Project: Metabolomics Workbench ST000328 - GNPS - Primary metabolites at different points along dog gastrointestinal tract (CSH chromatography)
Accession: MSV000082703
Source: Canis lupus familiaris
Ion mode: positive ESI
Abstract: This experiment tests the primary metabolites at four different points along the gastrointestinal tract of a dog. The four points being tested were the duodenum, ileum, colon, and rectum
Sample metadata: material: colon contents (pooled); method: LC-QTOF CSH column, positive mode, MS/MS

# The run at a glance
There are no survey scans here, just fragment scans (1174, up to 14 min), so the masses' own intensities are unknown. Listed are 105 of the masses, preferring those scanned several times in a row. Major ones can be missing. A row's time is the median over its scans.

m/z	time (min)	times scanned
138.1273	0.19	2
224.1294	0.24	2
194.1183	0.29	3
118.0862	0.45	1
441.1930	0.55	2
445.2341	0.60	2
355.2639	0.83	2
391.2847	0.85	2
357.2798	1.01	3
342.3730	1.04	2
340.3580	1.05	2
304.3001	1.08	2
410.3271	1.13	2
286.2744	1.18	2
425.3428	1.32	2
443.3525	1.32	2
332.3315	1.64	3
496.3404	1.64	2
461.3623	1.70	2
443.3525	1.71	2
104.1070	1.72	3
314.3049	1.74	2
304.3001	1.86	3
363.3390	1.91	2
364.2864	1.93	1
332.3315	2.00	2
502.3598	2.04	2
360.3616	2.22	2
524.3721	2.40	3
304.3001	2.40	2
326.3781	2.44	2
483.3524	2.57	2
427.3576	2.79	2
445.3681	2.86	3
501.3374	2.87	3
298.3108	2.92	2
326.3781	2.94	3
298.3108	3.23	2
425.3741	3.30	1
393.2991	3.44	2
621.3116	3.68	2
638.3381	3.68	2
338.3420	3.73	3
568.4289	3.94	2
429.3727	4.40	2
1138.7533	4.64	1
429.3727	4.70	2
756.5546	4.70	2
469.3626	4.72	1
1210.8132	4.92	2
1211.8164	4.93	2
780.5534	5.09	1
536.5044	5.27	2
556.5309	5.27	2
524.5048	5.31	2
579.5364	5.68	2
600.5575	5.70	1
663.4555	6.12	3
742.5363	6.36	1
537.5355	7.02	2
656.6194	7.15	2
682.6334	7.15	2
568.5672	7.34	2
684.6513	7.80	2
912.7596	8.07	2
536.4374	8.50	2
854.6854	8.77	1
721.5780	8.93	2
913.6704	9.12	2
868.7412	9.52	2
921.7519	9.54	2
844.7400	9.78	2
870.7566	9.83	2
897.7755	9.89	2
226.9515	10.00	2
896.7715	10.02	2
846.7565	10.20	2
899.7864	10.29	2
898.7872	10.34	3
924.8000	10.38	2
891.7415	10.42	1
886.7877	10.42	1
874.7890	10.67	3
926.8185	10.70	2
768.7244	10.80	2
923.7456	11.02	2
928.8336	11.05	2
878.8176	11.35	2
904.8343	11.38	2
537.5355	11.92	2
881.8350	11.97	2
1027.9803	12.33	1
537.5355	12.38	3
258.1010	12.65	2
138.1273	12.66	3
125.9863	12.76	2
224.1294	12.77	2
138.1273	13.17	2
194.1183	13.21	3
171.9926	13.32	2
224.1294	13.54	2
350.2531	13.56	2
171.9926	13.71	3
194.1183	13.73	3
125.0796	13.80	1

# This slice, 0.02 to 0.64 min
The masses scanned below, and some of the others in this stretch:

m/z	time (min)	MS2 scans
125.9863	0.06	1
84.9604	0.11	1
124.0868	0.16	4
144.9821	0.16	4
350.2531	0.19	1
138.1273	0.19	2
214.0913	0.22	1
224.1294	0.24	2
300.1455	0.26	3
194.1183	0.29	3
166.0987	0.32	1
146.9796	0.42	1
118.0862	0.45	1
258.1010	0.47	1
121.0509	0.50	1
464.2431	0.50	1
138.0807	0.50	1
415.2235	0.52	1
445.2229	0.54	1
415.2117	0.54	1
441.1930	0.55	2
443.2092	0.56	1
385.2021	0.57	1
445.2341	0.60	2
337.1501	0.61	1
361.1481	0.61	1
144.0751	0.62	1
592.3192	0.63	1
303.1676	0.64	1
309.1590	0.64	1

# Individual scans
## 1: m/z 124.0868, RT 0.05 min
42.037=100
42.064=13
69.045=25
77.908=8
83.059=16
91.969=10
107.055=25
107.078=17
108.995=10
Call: Likely formula C6H9N3 ([M+H]+, ion C6H10N3+). Some main peaks are unassigned, so the spectrum may be mixed.

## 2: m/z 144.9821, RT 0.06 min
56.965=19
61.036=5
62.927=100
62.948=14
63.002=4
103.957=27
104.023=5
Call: Reads as inorganic or metal-containing ion. This scan alone may not settle the call. (p = 0.67)

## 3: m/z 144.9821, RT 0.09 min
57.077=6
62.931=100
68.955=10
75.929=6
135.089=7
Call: Ion formula probably C2H7ClO3P+. Some main peaks are unassigned, so the spectrum may be mixed.

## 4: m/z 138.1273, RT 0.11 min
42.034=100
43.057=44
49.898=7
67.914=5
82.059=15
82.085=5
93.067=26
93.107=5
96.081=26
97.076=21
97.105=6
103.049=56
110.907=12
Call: Ion formula probably C9H16N+. Some main peaks are unassigned, so the spectrum may be mixed.

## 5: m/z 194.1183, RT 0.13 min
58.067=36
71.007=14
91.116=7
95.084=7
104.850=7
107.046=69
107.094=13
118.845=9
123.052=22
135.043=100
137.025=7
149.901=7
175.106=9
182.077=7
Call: The ion is C11H16NO2+. This scan alone may not settle the call.

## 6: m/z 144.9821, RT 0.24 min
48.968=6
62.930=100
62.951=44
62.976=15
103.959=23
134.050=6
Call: Reads as inorganic or metal-containing ion. This scan alone may not settle the call. (p = 0.65)

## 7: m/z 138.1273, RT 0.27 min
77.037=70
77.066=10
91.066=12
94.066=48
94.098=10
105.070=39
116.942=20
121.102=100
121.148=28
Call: Ion formula probably C9H16N+. This scan alone may not settle the call. Some main peaks are unassigned, so the spectrum may be mixed.

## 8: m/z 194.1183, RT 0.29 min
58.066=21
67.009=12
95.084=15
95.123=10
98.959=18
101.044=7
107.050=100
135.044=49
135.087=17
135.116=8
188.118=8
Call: The ion is C11H16NO2+. This scan alone may not settle the call.

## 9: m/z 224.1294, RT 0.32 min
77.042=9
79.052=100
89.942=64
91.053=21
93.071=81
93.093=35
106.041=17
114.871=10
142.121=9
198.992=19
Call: Ion formula probably C12H18NO3+. This spectrum alone may not be enough to confirm it. Some main peaks are unassigned, so the spectrum may be mixed.

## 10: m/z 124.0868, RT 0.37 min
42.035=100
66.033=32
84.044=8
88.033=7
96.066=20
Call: The ion is C6H10N3+. This scan alone may not settle the call.

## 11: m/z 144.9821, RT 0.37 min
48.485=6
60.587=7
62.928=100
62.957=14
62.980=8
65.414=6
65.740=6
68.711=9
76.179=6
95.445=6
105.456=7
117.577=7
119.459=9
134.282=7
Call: Reads as inorganic or metal-containing ion. This scan alone may not settle the call. (p = 0.68)

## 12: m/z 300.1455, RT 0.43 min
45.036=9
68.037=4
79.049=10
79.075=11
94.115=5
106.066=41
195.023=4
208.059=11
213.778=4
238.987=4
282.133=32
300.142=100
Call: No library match. Formula: undetermined. Losses from the precursor: H2O to 282.133. Low-mass fragments fit 106.066 C7H8N+.

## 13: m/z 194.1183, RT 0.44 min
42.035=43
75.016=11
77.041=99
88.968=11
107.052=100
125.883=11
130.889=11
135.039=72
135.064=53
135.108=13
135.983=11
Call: The ion is C11H16NO2+. Some main peaks are unassigned, so the spectrum may be mixed.

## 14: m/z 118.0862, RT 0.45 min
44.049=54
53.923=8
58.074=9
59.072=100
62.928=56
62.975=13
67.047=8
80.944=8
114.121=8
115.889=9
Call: The ion is C5H12NO2+.

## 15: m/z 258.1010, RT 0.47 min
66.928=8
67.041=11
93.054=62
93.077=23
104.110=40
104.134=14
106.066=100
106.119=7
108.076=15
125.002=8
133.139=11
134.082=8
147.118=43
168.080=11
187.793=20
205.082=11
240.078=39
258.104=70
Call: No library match. Formula: undetermined. Low-mass fragments fit 106.066 C7H8N+, 93.054 C3H9O3+.

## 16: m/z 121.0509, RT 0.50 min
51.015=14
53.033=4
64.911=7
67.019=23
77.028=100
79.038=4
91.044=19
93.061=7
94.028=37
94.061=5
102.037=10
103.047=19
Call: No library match. Formula: undetermined. Losses from the precursor: 3 H2O to 67.019.

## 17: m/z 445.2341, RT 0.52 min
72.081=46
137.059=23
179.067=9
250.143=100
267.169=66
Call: Tentatively JBIR-94, COc1cc(CCC(=O)NCCCCNC(=O)CCc2ccc(O)c(OC)c2)ccc1O (C24H32N2O6, [M+H]+). (p = 0.69). Class: Phenols.
Peaks:
267.169 = C14H23N2O3+
250.143 = C14H20NO3+
137.059 = C8H9O2+
72.081 = C4H10N+
Candidates for C24H32N2O6 [M+H]+, with the chance of each:
JBIR-94, COc1cc(CCC(=O)NCCCCNC(=O)CCc2ccc(O)c(OC)c2)ccc1O, p=0.69
not listed, p=0.31

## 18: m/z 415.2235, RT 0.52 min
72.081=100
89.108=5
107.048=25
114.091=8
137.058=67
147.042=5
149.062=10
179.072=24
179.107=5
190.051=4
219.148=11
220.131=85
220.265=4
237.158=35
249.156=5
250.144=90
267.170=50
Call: Likely formula C23H30N2O5 ([M+H]+, ion C23H31N2O5+). (p = 0.98). Class: Phenols.
Peaks:
267.170 = C14H23N2O3+
250.144 = C14H20NO3+
219.148 = C13H19N2O+
190.051 = C10H8NO3+
179.107 = C11H15O2+
179.072 = C13H9N+•
114.091 = C6H12NO+
107.048 = C7H7O+
89.108 = C4H13N2+
72.081 = C4H10N+
Candidates for C23H30N2O5 [M+H]+, with the chance of each:
COc1cc(CCC(=O)NCCCCNC(=O)CCc2ccc(O)cc2)ccc1O (in silico), p=0.21
not listed, p=0.79

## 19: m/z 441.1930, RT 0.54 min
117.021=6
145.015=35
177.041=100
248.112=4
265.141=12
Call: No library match. Candidate ion formulas, none certain: C26H25N4O3+ 0.10.

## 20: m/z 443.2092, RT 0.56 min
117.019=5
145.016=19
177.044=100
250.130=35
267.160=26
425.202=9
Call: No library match. Candidate ion formulas, none certain: C23H31N4O3S+ 0.12.

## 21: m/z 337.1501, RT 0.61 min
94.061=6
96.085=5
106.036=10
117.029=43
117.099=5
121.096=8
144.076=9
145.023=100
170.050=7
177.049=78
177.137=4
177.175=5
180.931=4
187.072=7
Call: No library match. Formula: undetermined. Low-mass fragments fit 144.076 C5H10N3O2+, 121.096 C4H13N2O2+.

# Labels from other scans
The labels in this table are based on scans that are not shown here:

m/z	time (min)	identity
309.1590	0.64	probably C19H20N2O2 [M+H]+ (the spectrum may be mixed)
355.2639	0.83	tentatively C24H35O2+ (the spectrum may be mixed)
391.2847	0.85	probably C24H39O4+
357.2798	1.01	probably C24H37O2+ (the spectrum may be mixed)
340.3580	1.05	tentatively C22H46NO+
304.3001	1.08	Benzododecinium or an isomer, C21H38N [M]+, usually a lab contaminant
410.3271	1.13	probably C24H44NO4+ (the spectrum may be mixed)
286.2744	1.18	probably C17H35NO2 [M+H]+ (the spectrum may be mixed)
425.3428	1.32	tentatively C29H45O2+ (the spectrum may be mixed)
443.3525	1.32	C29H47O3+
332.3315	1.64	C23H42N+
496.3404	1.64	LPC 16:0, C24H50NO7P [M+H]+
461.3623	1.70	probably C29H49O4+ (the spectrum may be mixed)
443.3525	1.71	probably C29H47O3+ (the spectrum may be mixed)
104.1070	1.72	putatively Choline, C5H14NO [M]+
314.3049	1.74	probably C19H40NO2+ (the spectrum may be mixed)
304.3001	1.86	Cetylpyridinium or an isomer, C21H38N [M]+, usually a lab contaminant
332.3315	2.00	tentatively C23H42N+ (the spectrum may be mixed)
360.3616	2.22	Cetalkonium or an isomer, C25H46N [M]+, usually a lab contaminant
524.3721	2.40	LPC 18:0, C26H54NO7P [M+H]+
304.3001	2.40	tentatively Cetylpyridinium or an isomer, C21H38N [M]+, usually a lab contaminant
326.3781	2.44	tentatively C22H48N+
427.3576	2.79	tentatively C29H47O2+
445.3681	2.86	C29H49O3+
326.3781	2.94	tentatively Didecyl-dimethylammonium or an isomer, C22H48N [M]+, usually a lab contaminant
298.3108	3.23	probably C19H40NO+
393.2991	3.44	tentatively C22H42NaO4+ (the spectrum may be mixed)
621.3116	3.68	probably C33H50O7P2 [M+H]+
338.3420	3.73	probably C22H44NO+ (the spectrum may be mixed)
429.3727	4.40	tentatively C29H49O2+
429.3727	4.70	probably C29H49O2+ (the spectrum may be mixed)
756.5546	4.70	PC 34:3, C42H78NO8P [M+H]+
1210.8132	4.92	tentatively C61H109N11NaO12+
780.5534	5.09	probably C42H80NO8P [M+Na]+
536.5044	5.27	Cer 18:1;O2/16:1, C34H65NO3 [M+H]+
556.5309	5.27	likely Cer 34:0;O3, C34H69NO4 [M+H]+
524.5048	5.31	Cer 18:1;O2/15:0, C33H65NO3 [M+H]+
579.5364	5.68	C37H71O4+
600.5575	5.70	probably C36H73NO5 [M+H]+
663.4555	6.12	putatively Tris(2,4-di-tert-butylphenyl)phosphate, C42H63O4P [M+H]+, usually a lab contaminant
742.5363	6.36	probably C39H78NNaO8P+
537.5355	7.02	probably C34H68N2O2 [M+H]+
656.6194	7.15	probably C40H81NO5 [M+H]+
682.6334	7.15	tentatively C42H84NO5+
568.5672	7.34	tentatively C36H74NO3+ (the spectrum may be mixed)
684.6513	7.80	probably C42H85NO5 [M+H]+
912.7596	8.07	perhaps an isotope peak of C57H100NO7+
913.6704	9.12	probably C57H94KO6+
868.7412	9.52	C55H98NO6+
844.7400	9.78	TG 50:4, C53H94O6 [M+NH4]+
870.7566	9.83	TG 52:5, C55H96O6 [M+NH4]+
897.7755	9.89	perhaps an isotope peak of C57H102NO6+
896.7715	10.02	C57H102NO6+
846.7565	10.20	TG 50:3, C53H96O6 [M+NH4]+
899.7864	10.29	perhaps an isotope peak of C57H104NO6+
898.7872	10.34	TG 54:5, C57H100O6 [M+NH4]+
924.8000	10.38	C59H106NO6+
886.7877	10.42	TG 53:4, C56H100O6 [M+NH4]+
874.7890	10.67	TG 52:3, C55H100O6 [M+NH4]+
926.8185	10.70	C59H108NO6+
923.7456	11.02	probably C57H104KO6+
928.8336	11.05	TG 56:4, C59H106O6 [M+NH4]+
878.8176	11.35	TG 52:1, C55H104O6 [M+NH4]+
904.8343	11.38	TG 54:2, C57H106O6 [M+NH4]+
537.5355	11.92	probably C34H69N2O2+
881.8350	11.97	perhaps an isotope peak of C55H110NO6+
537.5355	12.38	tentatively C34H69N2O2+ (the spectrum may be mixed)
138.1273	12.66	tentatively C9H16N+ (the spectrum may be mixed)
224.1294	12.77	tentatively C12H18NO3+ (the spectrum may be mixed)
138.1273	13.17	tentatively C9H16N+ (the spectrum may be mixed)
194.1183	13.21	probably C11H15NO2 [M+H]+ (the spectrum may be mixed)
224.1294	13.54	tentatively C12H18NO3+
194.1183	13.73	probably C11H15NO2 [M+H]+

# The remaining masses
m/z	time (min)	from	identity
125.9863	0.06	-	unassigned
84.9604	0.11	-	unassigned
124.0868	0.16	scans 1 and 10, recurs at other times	probably C6H9N3 [M+H]+ (the spectrum may be mixed) (perhaps background, or a peak's tail)
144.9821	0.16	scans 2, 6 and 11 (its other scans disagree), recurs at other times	probably an inorganic or metal-containing ion (perhaps background, or a peak's tail)
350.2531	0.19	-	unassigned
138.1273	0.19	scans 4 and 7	tentatively C9H16N+ (the spectrum may be mixed)
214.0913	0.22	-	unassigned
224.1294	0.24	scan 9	tentatively C12H18NO3+ (the spectrum may be mixed)
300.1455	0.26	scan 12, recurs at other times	unassigned (perhaps background, or a peak's tail)
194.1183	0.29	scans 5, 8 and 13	probably C11H16NO2+
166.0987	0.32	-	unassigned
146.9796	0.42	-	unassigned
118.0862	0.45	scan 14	probably C5H12NO2+
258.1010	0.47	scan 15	unassigned
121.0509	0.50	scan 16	unassigned
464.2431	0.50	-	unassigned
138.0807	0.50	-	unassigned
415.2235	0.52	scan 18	probably C23H30N2O5 [M+H]+
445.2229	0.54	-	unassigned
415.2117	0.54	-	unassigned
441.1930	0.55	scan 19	unassigned
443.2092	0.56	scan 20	unassigned
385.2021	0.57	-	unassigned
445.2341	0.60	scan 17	tentatively JBIR-94, C24H32N2O6 [M+H]+
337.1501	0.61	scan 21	unassigned
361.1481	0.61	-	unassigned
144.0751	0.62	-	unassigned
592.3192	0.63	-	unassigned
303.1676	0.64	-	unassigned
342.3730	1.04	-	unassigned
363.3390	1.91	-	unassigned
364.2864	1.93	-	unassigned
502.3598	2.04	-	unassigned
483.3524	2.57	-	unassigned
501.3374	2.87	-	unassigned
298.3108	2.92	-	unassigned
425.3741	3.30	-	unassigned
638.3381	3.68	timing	probably [M+NH4]+ of the molecule that gives 621.3116 (C33H50O7P2)
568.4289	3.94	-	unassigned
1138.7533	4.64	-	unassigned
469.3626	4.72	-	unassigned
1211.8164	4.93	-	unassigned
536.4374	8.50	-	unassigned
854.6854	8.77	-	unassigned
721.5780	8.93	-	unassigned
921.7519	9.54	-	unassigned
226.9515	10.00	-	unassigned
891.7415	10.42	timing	probably [M+Na]+ of the molecule that gives 886.7877 (TG 53:4)
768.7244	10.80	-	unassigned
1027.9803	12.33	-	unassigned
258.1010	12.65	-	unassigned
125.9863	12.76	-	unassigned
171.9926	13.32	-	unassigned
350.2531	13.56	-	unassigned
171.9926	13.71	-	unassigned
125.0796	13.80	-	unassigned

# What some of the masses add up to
- At 3.68 min, 2 masses probably come from one molecule, C33H50O7P2: 621.3116 [M+H]+ and 638.3381 [M+NH4]+.
- At 10.42 min, 2 masses probably come from one molecule, TG 53:4 (C56H100O6): 886.7877 [M+NH4]+ and 891.7415 [M+Na]+.